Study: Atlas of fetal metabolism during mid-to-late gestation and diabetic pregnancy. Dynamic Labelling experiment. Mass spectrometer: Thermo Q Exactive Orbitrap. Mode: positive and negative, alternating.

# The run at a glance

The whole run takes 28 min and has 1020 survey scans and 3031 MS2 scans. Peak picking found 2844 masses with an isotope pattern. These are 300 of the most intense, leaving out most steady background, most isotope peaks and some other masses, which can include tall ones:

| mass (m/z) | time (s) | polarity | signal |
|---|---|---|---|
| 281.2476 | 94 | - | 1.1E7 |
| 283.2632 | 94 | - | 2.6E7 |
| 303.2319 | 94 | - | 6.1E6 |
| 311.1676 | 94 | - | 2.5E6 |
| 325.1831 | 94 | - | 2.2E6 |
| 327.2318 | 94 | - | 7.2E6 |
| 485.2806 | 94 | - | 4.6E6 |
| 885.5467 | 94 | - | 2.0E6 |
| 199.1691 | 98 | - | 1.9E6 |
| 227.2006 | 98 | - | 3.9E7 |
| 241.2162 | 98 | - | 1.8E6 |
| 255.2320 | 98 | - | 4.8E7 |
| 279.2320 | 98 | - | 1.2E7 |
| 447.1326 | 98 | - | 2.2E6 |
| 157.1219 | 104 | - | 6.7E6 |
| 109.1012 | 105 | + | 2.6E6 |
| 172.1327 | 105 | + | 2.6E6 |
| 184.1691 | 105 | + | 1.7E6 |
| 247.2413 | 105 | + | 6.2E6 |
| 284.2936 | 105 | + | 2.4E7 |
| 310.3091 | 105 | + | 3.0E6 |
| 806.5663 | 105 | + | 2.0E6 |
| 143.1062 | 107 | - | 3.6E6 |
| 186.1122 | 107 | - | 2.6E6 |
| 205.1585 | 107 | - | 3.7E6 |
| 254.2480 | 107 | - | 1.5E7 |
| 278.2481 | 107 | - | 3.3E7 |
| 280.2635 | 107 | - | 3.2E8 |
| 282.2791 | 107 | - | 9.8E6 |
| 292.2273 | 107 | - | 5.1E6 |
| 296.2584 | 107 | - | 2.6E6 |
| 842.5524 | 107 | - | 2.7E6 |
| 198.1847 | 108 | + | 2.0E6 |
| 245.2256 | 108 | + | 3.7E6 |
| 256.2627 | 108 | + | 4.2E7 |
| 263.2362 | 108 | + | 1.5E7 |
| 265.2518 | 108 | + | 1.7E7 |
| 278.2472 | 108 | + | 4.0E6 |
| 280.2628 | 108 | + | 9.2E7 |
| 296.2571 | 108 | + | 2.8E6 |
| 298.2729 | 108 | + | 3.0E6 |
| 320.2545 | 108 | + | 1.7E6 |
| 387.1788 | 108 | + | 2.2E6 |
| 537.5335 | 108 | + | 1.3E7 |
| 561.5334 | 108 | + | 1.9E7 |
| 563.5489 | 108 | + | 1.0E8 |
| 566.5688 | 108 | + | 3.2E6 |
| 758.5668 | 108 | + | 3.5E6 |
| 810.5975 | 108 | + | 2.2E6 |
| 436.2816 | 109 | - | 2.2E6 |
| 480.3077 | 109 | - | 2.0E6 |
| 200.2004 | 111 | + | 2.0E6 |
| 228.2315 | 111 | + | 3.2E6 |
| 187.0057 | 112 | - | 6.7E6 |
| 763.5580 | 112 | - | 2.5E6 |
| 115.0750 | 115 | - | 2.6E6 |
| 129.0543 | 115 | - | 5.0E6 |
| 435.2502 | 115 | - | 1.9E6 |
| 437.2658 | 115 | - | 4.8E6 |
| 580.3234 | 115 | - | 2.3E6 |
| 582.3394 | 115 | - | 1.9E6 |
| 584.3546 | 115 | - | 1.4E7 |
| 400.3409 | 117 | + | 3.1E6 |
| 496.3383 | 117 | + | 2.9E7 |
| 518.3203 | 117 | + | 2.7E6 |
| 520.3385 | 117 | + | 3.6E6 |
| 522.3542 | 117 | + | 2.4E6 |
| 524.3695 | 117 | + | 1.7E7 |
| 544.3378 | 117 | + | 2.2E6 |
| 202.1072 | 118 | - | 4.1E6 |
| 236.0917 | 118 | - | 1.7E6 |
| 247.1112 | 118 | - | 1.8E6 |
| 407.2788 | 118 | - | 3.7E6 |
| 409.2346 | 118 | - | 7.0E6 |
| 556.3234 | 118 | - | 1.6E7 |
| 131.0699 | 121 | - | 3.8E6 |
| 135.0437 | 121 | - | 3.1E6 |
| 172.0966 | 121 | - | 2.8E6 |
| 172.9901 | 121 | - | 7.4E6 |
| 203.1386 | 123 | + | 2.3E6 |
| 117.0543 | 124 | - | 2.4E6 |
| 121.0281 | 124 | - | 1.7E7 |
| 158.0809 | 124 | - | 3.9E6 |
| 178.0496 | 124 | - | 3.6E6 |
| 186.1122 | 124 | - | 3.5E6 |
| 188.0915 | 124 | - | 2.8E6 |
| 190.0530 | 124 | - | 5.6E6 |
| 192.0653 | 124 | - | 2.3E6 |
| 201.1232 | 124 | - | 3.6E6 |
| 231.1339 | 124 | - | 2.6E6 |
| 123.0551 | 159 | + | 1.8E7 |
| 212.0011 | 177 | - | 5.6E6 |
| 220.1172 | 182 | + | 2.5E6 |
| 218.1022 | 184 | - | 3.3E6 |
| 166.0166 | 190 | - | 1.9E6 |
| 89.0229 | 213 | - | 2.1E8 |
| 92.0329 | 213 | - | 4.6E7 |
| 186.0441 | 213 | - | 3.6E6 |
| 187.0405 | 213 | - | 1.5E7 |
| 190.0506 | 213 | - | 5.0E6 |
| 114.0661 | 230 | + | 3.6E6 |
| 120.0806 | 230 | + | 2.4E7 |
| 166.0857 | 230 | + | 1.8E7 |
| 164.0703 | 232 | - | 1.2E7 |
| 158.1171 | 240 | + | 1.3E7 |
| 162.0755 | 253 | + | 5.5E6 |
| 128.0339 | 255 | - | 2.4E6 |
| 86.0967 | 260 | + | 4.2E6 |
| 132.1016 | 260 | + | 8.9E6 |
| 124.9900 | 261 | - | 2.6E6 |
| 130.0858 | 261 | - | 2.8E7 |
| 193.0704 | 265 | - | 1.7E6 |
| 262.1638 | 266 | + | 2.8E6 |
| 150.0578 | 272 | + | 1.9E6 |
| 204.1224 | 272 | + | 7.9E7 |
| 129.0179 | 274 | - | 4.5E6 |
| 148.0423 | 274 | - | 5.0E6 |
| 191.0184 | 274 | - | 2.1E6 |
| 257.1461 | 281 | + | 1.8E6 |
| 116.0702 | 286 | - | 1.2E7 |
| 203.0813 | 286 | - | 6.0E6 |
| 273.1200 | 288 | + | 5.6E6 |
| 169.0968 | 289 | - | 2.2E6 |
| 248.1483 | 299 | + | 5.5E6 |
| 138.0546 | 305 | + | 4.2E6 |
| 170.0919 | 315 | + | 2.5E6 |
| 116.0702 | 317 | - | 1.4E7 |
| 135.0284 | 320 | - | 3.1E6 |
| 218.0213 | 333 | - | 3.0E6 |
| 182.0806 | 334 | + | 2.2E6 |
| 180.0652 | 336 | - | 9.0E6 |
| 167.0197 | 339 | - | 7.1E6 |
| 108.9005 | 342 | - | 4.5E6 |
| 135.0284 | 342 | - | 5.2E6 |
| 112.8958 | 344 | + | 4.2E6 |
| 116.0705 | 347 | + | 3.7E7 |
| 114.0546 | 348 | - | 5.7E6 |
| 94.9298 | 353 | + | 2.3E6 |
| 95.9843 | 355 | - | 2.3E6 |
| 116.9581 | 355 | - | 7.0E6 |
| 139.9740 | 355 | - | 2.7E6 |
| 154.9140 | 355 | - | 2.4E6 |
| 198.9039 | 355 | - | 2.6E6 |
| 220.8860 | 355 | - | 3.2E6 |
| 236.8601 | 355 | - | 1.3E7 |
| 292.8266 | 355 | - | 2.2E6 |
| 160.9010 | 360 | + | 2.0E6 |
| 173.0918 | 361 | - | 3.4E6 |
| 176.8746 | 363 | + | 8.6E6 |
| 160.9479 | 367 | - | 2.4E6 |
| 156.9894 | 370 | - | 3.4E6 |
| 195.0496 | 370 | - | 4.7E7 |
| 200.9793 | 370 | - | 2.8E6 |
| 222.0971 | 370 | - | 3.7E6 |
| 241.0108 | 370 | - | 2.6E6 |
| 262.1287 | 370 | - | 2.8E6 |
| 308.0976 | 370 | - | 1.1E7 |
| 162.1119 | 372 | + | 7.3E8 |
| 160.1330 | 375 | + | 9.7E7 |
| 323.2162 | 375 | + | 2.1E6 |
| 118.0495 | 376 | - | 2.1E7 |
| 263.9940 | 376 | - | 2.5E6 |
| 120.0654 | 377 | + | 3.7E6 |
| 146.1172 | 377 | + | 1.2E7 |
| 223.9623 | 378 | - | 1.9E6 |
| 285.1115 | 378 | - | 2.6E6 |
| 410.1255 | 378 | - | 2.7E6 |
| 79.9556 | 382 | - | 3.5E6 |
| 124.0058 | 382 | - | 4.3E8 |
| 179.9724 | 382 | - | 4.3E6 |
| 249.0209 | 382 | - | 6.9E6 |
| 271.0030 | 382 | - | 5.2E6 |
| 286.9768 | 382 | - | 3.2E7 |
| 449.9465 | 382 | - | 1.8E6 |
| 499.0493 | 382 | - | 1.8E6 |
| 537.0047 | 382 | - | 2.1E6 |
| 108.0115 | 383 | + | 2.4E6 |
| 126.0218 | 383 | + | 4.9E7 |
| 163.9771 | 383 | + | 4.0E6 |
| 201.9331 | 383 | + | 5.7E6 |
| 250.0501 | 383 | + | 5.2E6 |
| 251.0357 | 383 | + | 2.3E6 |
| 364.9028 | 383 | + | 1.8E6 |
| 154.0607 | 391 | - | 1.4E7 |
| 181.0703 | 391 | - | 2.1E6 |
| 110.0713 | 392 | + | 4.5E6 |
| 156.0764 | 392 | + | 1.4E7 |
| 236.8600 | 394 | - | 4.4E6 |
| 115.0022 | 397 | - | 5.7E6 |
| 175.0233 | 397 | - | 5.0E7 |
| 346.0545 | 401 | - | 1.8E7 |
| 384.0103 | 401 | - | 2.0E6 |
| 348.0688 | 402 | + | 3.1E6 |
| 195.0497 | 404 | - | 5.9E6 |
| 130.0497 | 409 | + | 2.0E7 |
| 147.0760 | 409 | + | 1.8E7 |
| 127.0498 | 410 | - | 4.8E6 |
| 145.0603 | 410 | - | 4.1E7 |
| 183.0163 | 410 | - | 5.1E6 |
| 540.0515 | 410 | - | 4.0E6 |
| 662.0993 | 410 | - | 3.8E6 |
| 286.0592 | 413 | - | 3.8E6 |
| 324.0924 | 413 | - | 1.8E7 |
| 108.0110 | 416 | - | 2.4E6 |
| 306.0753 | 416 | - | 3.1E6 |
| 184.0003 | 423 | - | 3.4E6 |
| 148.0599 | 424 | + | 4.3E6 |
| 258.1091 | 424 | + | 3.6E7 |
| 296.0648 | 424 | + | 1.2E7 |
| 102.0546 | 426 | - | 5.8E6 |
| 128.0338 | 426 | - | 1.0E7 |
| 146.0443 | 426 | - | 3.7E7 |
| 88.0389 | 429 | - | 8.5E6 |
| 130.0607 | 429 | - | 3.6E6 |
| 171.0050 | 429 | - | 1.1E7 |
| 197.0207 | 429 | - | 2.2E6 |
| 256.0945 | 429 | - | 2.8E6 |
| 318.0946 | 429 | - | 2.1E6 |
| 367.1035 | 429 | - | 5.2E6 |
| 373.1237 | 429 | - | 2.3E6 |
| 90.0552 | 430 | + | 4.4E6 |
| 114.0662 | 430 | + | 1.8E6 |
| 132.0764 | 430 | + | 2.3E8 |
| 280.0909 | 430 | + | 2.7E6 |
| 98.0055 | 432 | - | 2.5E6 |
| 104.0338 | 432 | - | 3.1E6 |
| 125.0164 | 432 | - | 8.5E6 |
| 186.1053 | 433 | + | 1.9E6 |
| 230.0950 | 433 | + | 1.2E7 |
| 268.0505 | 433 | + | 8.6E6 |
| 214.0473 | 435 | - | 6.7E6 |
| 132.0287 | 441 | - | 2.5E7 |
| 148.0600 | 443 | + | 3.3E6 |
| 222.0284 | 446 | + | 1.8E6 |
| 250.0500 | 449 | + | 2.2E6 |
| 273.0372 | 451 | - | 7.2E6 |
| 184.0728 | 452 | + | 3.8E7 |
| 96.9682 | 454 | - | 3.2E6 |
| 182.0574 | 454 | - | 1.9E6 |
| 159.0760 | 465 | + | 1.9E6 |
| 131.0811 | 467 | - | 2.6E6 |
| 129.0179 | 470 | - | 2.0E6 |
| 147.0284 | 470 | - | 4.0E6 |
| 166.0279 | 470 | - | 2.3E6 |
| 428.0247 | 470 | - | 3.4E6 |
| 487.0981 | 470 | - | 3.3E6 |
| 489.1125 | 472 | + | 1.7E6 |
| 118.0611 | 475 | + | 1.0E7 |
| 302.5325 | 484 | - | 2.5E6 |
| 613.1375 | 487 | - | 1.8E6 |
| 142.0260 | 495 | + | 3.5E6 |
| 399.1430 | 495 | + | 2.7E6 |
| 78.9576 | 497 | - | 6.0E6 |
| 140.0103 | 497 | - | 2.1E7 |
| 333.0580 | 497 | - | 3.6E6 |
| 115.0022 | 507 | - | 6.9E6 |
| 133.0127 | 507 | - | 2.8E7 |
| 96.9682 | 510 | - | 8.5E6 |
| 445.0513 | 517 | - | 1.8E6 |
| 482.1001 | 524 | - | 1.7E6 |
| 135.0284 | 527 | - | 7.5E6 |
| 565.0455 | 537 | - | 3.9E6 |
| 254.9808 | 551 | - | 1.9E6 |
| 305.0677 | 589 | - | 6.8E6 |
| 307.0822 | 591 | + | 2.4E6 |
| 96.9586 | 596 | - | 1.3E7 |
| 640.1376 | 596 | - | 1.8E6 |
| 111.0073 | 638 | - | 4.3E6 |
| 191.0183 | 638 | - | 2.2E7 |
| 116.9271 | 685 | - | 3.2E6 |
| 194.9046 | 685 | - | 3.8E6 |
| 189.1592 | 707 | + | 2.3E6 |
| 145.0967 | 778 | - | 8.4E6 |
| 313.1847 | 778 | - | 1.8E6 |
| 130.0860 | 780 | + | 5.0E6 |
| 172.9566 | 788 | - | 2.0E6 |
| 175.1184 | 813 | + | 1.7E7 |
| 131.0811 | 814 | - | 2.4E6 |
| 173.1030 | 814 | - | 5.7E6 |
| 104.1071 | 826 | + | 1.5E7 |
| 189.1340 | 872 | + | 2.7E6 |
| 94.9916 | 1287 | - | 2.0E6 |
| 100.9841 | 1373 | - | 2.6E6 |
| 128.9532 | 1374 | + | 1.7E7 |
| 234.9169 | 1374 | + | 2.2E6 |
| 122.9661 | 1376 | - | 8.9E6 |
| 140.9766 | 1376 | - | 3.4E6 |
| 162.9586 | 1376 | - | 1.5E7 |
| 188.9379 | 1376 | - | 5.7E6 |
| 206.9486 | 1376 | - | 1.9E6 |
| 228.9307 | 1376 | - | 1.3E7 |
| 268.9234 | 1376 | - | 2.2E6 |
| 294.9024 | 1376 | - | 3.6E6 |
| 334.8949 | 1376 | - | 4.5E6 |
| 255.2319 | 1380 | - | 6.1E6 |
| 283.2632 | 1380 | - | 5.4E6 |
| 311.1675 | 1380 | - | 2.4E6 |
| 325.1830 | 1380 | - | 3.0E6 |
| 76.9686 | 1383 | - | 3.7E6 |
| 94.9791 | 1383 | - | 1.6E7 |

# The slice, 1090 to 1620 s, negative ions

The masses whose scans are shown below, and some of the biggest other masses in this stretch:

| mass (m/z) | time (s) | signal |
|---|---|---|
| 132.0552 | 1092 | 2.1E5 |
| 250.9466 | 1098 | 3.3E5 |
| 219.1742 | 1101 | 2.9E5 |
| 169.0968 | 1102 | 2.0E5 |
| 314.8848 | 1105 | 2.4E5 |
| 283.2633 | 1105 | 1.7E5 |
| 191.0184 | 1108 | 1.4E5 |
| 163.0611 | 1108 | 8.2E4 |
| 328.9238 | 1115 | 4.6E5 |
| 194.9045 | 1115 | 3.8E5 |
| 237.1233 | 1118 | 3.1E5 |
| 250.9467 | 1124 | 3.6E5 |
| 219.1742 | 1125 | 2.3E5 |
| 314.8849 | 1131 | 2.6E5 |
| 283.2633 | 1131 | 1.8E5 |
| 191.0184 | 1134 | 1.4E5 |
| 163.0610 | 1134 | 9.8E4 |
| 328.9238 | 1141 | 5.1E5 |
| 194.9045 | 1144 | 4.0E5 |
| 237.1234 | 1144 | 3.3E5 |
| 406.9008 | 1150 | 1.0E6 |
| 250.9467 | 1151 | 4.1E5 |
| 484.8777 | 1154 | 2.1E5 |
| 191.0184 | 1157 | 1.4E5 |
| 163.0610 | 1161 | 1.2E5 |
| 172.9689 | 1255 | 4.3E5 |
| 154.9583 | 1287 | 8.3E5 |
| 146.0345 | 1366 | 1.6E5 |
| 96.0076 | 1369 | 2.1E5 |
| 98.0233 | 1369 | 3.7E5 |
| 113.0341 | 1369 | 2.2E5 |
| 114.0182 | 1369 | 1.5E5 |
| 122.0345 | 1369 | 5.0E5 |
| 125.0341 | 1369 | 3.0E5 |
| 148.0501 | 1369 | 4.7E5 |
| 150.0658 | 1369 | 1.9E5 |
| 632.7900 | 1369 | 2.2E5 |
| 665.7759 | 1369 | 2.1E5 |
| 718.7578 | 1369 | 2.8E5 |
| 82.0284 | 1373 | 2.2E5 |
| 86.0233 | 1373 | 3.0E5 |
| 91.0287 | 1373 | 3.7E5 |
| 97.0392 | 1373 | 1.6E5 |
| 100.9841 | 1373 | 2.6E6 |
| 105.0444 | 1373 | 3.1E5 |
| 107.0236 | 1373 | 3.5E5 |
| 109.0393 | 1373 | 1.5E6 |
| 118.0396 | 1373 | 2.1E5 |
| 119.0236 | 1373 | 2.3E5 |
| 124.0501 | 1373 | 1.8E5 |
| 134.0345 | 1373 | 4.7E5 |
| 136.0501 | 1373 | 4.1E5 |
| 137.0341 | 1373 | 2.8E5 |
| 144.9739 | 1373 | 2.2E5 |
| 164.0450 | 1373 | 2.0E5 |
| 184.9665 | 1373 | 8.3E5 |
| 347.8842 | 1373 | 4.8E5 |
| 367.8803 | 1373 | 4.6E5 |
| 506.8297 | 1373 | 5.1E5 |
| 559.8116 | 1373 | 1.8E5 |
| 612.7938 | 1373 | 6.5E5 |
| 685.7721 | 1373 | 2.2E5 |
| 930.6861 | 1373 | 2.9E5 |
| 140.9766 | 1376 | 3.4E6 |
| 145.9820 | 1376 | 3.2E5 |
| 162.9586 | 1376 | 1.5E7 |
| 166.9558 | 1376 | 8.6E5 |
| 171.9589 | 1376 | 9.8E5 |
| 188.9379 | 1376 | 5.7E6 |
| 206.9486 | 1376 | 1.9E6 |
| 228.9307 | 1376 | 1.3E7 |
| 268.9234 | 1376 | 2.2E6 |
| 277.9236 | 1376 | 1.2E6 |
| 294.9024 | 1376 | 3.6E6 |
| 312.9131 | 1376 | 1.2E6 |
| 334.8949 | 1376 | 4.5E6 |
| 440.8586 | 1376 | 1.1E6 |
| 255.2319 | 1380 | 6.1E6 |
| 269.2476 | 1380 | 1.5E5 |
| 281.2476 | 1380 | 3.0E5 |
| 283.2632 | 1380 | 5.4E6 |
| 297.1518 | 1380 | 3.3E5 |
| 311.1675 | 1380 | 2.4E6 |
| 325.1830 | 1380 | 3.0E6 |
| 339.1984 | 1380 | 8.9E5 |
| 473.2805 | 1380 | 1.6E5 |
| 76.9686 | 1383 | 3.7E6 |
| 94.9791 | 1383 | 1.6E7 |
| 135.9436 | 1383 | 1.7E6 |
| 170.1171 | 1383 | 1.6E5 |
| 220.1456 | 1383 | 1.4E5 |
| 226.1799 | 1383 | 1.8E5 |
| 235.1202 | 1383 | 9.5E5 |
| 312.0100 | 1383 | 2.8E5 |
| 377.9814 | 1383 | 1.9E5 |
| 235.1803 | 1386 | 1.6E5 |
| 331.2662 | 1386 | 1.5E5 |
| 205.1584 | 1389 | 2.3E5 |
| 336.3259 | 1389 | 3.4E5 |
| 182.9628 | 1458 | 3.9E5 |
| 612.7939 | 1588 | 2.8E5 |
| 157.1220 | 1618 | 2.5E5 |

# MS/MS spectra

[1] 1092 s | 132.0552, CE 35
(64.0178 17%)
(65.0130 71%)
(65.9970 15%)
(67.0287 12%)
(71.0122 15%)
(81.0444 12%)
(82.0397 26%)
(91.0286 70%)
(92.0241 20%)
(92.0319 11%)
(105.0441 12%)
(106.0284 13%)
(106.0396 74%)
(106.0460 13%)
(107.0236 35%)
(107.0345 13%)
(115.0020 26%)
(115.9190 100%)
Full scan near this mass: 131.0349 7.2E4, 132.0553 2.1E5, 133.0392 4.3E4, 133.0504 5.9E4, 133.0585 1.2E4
Mass differences fit HCN to 105.0441.

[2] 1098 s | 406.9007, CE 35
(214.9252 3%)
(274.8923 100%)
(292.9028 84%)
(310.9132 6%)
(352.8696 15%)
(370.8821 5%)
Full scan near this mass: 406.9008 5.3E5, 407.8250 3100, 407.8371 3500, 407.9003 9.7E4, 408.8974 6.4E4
Likely inorganic or metal-containing ion.

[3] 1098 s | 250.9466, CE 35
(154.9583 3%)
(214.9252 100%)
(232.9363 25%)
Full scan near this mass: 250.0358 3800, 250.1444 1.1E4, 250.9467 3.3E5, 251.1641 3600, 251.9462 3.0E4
Likely inorganic or metal-containing ion.

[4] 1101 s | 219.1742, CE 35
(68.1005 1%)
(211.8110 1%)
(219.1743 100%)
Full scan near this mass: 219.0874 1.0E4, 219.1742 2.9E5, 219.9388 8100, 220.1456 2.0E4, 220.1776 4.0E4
Tentative composition C15H23O-. A better scan would help confirm this.

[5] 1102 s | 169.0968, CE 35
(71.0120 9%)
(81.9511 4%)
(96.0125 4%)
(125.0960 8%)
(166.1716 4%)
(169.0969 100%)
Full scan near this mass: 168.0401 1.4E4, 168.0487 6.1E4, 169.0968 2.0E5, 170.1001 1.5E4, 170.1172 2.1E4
Ion formula C8H13N2O2-; adduct and structure open. A better scan would help confirm this.

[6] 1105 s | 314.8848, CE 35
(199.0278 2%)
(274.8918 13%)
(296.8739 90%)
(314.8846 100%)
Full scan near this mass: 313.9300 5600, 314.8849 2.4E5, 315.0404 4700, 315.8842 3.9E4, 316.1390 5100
Likely inorganic or metal-containing ion.

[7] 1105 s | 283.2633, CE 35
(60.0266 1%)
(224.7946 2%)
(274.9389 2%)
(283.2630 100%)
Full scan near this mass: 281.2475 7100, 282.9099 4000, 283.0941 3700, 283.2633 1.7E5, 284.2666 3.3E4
Ion formula C18H35O2-; adduct and structure open.

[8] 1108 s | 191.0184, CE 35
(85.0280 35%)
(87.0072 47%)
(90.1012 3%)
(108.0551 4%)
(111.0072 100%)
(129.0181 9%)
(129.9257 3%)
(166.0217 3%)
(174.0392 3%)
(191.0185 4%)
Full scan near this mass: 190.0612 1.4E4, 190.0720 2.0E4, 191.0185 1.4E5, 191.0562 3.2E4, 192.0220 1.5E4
Tentative composition C6H7O7-. The call may need more than this one scan. Some main peaks are unassigned, so the spectrum may be mixed.

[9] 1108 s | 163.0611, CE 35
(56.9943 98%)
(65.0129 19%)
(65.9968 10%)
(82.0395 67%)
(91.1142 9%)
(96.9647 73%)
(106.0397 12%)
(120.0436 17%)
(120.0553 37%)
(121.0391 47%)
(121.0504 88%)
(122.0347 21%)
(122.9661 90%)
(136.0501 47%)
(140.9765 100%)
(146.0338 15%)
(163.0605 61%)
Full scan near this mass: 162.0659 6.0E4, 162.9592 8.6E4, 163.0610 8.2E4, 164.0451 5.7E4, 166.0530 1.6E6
Tentative composition C7H7N4O-. The call may need more than this one scan. Some main peaks are unassigned, so the spectrum may be mixed. The spectrum may be mixed.

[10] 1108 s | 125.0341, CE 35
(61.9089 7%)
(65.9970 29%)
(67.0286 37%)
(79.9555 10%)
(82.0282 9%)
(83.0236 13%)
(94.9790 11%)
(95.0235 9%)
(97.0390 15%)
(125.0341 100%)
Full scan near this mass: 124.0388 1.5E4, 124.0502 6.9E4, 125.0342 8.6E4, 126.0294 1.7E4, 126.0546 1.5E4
Mass differences fit CO to 97.0390, CH2O to 95.0235, C2H2O to 83.0236, HNCO to 82.0282.

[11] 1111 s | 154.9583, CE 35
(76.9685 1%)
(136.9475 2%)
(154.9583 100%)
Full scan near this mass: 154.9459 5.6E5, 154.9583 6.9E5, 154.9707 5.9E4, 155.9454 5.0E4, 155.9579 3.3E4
Likely inorganic or metal-containing ion. A better scan would help confirm this.

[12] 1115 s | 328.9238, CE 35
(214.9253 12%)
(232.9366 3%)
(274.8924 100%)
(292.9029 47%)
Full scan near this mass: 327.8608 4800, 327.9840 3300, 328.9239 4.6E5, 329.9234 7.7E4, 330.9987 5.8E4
Likely inorganic or metal-containing ion.

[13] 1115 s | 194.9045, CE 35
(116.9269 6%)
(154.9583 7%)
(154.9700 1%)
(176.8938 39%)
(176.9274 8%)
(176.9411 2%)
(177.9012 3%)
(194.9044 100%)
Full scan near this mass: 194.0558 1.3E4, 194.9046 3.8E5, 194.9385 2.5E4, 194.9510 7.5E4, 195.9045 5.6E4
Likely inorganic or metal-containing ion.

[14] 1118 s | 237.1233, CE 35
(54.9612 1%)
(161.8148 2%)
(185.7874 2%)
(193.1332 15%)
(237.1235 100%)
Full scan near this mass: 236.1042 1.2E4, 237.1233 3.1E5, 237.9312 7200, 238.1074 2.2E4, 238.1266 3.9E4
Ion formula C12H17N2O3-; adduct and structure open. A better scan would help confirm this.

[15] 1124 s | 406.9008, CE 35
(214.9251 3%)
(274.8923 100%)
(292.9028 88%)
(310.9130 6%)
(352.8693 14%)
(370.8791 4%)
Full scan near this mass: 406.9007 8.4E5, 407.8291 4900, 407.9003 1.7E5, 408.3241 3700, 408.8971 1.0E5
Likely inorganic or metal-containing ion.

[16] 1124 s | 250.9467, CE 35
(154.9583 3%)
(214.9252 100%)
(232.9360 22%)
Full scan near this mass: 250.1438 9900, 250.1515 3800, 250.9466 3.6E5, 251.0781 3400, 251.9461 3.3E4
Likely inorganic or metal-containing ion.

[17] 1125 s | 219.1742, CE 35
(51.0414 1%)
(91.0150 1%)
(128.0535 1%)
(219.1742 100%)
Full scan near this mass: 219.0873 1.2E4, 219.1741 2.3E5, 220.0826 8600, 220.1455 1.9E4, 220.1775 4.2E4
Tentative composition C15H23O-.

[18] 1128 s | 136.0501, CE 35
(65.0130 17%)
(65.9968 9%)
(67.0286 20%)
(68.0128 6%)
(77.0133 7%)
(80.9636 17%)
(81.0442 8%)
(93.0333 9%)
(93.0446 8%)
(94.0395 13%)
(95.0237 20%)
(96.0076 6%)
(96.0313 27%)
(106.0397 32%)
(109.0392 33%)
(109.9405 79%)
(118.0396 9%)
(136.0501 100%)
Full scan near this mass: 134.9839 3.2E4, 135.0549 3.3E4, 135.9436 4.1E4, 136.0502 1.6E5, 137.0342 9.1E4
Mass differences fit H2O to 118.0396, HCN to 109.0392, CH2O to 106.0397, C2H2O to 94.0395.

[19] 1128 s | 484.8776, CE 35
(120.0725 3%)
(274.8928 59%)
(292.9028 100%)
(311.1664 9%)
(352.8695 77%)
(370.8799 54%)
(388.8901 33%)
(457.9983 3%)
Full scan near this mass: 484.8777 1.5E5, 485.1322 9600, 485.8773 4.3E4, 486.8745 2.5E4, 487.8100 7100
Likely inorganic or metal-containing ion.

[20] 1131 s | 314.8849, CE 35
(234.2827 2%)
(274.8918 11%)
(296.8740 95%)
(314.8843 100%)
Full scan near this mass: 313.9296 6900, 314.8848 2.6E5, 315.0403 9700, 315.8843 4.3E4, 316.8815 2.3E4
Likely inorganic or metal-containing ion.

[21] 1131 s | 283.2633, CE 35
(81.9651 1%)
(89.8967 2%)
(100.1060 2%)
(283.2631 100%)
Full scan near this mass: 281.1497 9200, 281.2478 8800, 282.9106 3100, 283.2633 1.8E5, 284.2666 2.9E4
Ion formula C18H35O2-; adduct and structure open.

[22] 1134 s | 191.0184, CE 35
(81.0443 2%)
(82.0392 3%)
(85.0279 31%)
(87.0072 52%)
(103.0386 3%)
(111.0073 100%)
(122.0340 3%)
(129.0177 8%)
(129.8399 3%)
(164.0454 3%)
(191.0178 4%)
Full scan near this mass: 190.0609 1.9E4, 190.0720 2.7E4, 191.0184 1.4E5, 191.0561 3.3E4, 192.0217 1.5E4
Ion formula C6H7O7-; adduct and structure open. A better scan would help confirm this. Some main peaks are unassigned, so the spectrum may be mixed.

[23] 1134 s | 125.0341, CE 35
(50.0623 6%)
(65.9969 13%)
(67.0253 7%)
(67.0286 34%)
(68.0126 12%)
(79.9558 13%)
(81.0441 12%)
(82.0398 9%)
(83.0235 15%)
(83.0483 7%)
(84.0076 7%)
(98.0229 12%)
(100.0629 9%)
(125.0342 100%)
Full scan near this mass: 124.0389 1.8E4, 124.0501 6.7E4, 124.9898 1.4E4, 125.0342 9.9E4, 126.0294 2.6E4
Mass differences fit HCN to 98.0229, C2H2O to 83.0235, CO2 to 81.0441.

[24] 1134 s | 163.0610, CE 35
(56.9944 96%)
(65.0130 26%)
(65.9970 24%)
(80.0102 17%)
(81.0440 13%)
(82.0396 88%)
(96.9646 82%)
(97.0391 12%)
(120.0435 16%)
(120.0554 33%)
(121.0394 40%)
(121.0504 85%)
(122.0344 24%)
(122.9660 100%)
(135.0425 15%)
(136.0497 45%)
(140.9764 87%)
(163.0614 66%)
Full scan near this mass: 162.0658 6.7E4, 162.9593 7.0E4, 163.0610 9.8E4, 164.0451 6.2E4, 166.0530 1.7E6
Tentative composition C7H7N4O-. The call may need more than this one scan. Some main peaks are unassigned, so the spectrum may be mixed. The spectrum may be mixed.

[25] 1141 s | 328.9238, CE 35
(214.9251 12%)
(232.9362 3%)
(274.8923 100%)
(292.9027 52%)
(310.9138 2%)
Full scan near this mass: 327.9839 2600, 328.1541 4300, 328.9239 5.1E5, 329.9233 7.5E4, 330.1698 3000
Likely inorganic or metal-containing ion.

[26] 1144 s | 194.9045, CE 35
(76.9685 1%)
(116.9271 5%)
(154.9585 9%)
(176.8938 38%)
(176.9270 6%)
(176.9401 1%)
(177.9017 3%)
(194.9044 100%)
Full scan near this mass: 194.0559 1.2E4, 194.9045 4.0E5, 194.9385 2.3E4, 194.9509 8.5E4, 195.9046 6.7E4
Likely inorganic or metal-containing ion.

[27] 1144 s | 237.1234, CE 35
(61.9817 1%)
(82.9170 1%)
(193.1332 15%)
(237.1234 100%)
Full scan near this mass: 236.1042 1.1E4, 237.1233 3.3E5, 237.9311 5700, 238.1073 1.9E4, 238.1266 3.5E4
Tentative composition C12H17N2O3-. A better scan would help confirm this.

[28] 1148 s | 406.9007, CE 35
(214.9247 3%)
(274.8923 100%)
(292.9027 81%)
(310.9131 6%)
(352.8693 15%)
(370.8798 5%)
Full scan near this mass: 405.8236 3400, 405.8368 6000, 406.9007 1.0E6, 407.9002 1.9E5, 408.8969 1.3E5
Likely inorganic or metal-containing ion.

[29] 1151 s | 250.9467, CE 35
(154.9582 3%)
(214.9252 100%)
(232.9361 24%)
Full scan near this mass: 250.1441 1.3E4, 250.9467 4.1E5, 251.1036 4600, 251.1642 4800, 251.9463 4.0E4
Likely inorganic or metal-containing ion.

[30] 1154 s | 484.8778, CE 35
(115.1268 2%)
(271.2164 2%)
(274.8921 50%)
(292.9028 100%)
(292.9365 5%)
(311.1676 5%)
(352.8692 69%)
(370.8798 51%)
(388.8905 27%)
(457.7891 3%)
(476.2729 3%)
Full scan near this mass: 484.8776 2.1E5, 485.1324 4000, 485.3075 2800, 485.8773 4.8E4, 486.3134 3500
Likely inorganic or metal-containing ion.

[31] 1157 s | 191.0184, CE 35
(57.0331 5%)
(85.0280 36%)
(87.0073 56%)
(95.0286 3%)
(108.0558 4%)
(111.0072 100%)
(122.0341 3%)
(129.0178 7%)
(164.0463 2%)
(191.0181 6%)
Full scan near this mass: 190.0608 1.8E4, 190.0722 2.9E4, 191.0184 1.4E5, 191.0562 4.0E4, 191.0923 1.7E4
Ion formula C6H7O7-; adduct and structure open. A better scan would help confirm this. Some main peaks are unassigned, so the spectrum may be mixed.

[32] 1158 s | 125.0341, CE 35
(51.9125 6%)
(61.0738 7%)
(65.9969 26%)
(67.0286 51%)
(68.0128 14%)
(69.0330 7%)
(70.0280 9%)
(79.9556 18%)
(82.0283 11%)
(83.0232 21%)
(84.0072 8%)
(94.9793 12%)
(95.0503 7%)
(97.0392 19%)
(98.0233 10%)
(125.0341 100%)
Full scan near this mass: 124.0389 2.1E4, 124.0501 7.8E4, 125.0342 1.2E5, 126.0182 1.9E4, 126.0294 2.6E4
Mass differences fit HCN to 98.0233, CO to 97.0392, C2H2O to 83.0232, HNCO to 82.0283.

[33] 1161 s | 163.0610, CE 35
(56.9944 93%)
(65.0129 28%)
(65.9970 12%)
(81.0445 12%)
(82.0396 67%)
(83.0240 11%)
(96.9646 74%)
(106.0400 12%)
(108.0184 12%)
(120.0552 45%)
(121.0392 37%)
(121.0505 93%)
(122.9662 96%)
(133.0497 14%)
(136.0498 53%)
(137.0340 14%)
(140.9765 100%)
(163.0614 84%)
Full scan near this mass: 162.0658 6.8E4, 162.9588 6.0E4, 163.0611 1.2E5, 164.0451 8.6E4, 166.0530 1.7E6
Tentative composition C7H7N4O-. The call may need more than this one scan. Some main peaks are unassigned, so the spectrum may be mixed. The spectrum may be mixed.

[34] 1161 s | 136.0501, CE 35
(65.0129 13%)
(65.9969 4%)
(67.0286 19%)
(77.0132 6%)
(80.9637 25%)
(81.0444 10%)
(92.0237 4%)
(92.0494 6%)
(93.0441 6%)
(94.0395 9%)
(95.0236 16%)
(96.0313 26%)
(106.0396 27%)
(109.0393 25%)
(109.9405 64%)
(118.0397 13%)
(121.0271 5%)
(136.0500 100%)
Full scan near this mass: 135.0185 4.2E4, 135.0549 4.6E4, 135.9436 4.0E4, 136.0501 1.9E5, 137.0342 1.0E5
Mass differences fit H2O to 118.0397, HCN to 109.0393, CH2O to 106.0396, C2H2O to 94.0395.

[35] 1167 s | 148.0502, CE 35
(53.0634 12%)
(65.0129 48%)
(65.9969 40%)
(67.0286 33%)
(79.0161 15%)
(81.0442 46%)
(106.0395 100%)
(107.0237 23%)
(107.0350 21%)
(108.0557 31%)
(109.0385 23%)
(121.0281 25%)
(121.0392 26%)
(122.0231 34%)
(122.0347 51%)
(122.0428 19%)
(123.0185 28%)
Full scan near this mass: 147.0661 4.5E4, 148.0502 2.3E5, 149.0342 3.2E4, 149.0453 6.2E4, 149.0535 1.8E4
Mass differences fit HCN to 121.0392, C2H2O to 106.0395. Fragments with one fitting formula: 107.0350 C3H7O4-.

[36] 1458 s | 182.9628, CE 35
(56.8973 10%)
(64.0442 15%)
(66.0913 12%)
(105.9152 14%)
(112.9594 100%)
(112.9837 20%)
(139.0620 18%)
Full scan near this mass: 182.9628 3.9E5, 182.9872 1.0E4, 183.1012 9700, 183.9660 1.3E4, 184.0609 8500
Likely inorganic or metal-containing ion.

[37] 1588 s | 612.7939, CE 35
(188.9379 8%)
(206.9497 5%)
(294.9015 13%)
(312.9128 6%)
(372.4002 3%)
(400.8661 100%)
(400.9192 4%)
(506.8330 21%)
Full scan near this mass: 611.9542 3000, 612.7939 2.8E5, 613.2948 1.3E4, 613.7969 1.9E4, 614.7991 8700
Likely inorganic or metal-containing ion.

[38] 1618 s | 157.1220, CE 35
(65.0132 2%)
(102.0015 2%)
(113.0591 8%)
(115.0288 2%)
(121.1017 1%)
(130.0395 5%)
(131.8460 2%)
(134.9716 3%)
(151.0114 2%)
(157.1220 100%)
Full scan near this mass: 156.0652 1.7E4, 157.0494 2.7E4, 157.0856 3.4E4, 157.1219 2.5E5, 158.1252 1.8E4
Mass differences fit 2 H2O to 121.1017.

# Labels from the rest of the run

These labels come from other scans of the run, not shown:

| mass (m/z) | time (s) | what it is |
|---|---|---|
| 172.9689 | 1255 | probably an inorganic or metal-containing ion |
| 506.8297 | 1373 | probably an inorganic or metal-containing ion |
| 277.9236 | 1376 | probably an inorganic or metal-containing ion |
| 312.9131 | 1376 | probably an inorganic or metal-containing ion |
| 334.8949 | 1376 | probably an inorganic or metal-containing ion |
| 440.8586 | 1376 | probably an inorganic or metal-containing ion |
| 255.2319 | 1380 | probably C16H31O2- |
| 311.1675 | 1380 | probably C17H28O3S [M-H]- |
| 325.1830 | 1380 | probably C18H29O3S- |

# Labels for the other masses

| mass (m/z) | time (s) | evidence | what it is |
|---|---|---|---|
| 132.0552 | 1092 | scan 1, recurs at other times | no label (perhaps background, or a peak's tail) |
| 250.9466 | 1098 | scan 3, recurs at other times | probably an inorganic or metal-containing ion (perhaps background, or a peak's tail) |
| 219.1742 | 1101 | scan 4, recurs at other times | tentatively C15H23O- (perhaps background, or a peak's tail) |
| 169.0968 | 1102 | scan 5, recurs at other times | probably C8H13N2O2- (perhaps background, or a peak's tail) |
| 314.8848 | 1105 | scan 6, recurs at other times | probably an inorganic or metal-containing ion (perhaps background, or a peak's tail) |
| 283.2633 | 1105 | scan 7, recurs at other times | probably C18H35O2- (perhaps background, or a peak's tail) |
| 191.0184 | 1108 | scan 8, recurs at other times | tentatively C6H7O7- (the spectrum may be mixed) (perhaps background, or a peak's tail) |
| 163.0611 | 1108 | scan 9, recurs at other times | tentatively C7H7N4O- (the spectrum may be mixed) (perhaps background, or a peak's tail) |
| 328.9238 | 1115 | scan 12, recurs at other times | probably an inorganic or metal-containing ion (perhaps background, or a peak's tail) |
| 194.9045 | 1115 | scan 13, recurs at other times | probably an inorganic or metal-containing ion (perhaps background, or a peak's tail) |
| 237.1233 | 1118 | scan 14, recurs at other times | probably C12H17N2O3- (perhaps background, or a peak's tail) |
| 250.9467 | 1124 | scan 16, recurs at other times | probably an inorganic or metal-containing ion (perhaps background, or a peak's tail) |
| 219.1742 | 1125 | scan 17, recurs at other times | tentatively C15H23O- (perhaps background, or a peak's tail) |
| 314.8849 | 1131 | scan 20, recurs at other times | probably an inorganic or metal-containing ion (perhaps background, or a peak's tail) |
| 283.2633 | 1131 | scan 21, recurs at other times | probably C18H35O2- (perhaps background, or a peak's tail) |
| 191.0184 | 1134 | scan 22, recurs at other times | probably C6H7O7- (the spectrum may be mixed) (perhaps background, or a peak's tail) |
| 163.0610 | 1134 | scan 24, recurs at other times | tentatively C7H7N4O- (the spectrum may be mixed) (perhaps background, or a peak's tail) |
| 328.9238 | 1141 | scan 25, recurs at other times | probably an inorganic or metal-containing ion (perhaps background, or a peak's tail) |
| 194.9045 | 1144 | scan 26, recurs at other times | probably an inorganic or metal-containing ion (perhaps background, or a peak's tail) |
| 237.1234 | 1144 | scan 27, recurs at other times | tentatively C12H17N2O3- (perhaps background, or a peak's tail) |
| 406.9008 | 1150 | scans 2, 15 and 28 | probably an inorganic or metal-containing ion |
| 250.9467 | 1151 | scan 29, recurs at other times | probably an inorganic or metal-containing ion (perhaps background, or a peak's tail) |
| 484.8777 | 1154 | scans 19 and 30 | probably an inorganic or metal-containing ion |
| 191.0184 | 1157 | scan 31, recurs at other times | probably C6H7O7- (the spectrum may be mixed) (perhaps background, or a peak's tail) |
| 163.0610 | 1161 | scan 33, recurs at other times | tentatively C7H7N4O- (the spectrum may be mixed) (perhaps background, or a peak's tail) |
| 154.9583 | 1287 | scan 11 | probably an inorganic or metal-containing ion |
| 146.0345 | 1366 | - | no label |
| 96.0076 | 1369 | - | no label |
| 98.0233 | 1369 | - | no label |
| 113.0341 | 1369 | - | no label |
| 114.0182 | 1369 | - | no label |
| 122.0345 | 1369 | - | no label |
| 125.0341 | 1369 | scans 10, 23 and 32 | no label |
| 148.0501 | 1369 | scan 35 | no label |
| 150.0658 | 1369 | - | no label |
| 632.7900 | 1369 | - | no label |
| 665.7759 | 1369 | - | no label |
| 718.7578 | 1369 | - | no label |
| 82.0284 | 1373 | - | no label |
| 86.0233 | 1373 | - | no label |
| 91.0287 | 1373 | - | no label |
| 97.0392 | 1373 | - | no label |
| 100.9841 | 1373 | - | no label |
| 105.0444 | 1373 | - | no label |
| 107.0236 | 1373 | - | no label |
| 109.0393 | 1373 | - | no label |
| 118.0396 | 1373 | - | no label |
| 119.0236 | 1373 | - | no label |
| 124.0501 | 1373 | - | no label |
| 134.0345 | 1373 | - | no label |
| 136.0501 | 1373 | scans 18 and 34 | no label |
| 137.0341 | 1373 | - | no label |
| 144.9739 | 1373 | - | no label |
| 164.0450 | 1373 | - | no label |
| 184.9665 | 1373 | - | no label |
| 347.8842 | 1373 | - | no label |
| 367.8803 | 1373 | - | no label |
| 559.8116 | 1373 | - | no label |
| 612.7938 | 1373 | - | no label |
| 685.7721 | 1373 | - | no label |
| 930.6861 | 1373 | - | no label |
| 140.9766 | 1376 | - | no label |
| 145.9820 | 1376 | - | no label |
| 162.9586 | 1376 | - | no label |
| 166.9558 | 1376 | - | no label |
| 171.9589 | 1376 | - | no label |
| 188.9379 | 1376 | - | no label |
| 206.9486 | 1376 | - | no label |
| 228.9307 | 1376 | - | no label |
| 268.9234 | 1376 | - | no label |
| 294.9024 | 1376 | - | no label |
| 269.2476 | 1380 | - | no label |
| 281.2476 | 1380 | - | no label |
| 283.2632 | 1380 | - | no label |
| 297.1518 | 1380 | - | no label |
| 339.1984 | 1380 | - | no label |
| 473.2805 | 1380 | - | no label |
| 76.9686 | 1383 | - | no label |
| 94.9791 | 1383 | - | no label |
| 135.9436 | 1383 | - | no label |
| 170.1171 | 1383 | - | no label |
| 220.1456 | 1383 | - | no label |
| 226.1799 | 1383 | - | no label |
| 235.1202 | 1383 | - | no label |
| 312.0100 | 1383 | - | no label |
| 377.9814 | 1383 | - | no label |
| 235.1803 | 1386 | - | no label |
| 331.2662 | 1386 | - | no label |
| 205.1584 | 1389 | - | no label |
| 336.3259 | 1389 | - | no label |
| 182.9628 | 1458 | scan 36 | probably an inorganic or metal-containing ion |
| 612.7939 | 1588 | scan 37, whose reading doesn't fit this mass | no label |
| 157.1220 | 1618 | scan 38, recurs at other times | no label (perhaps background, or a peak's tail) |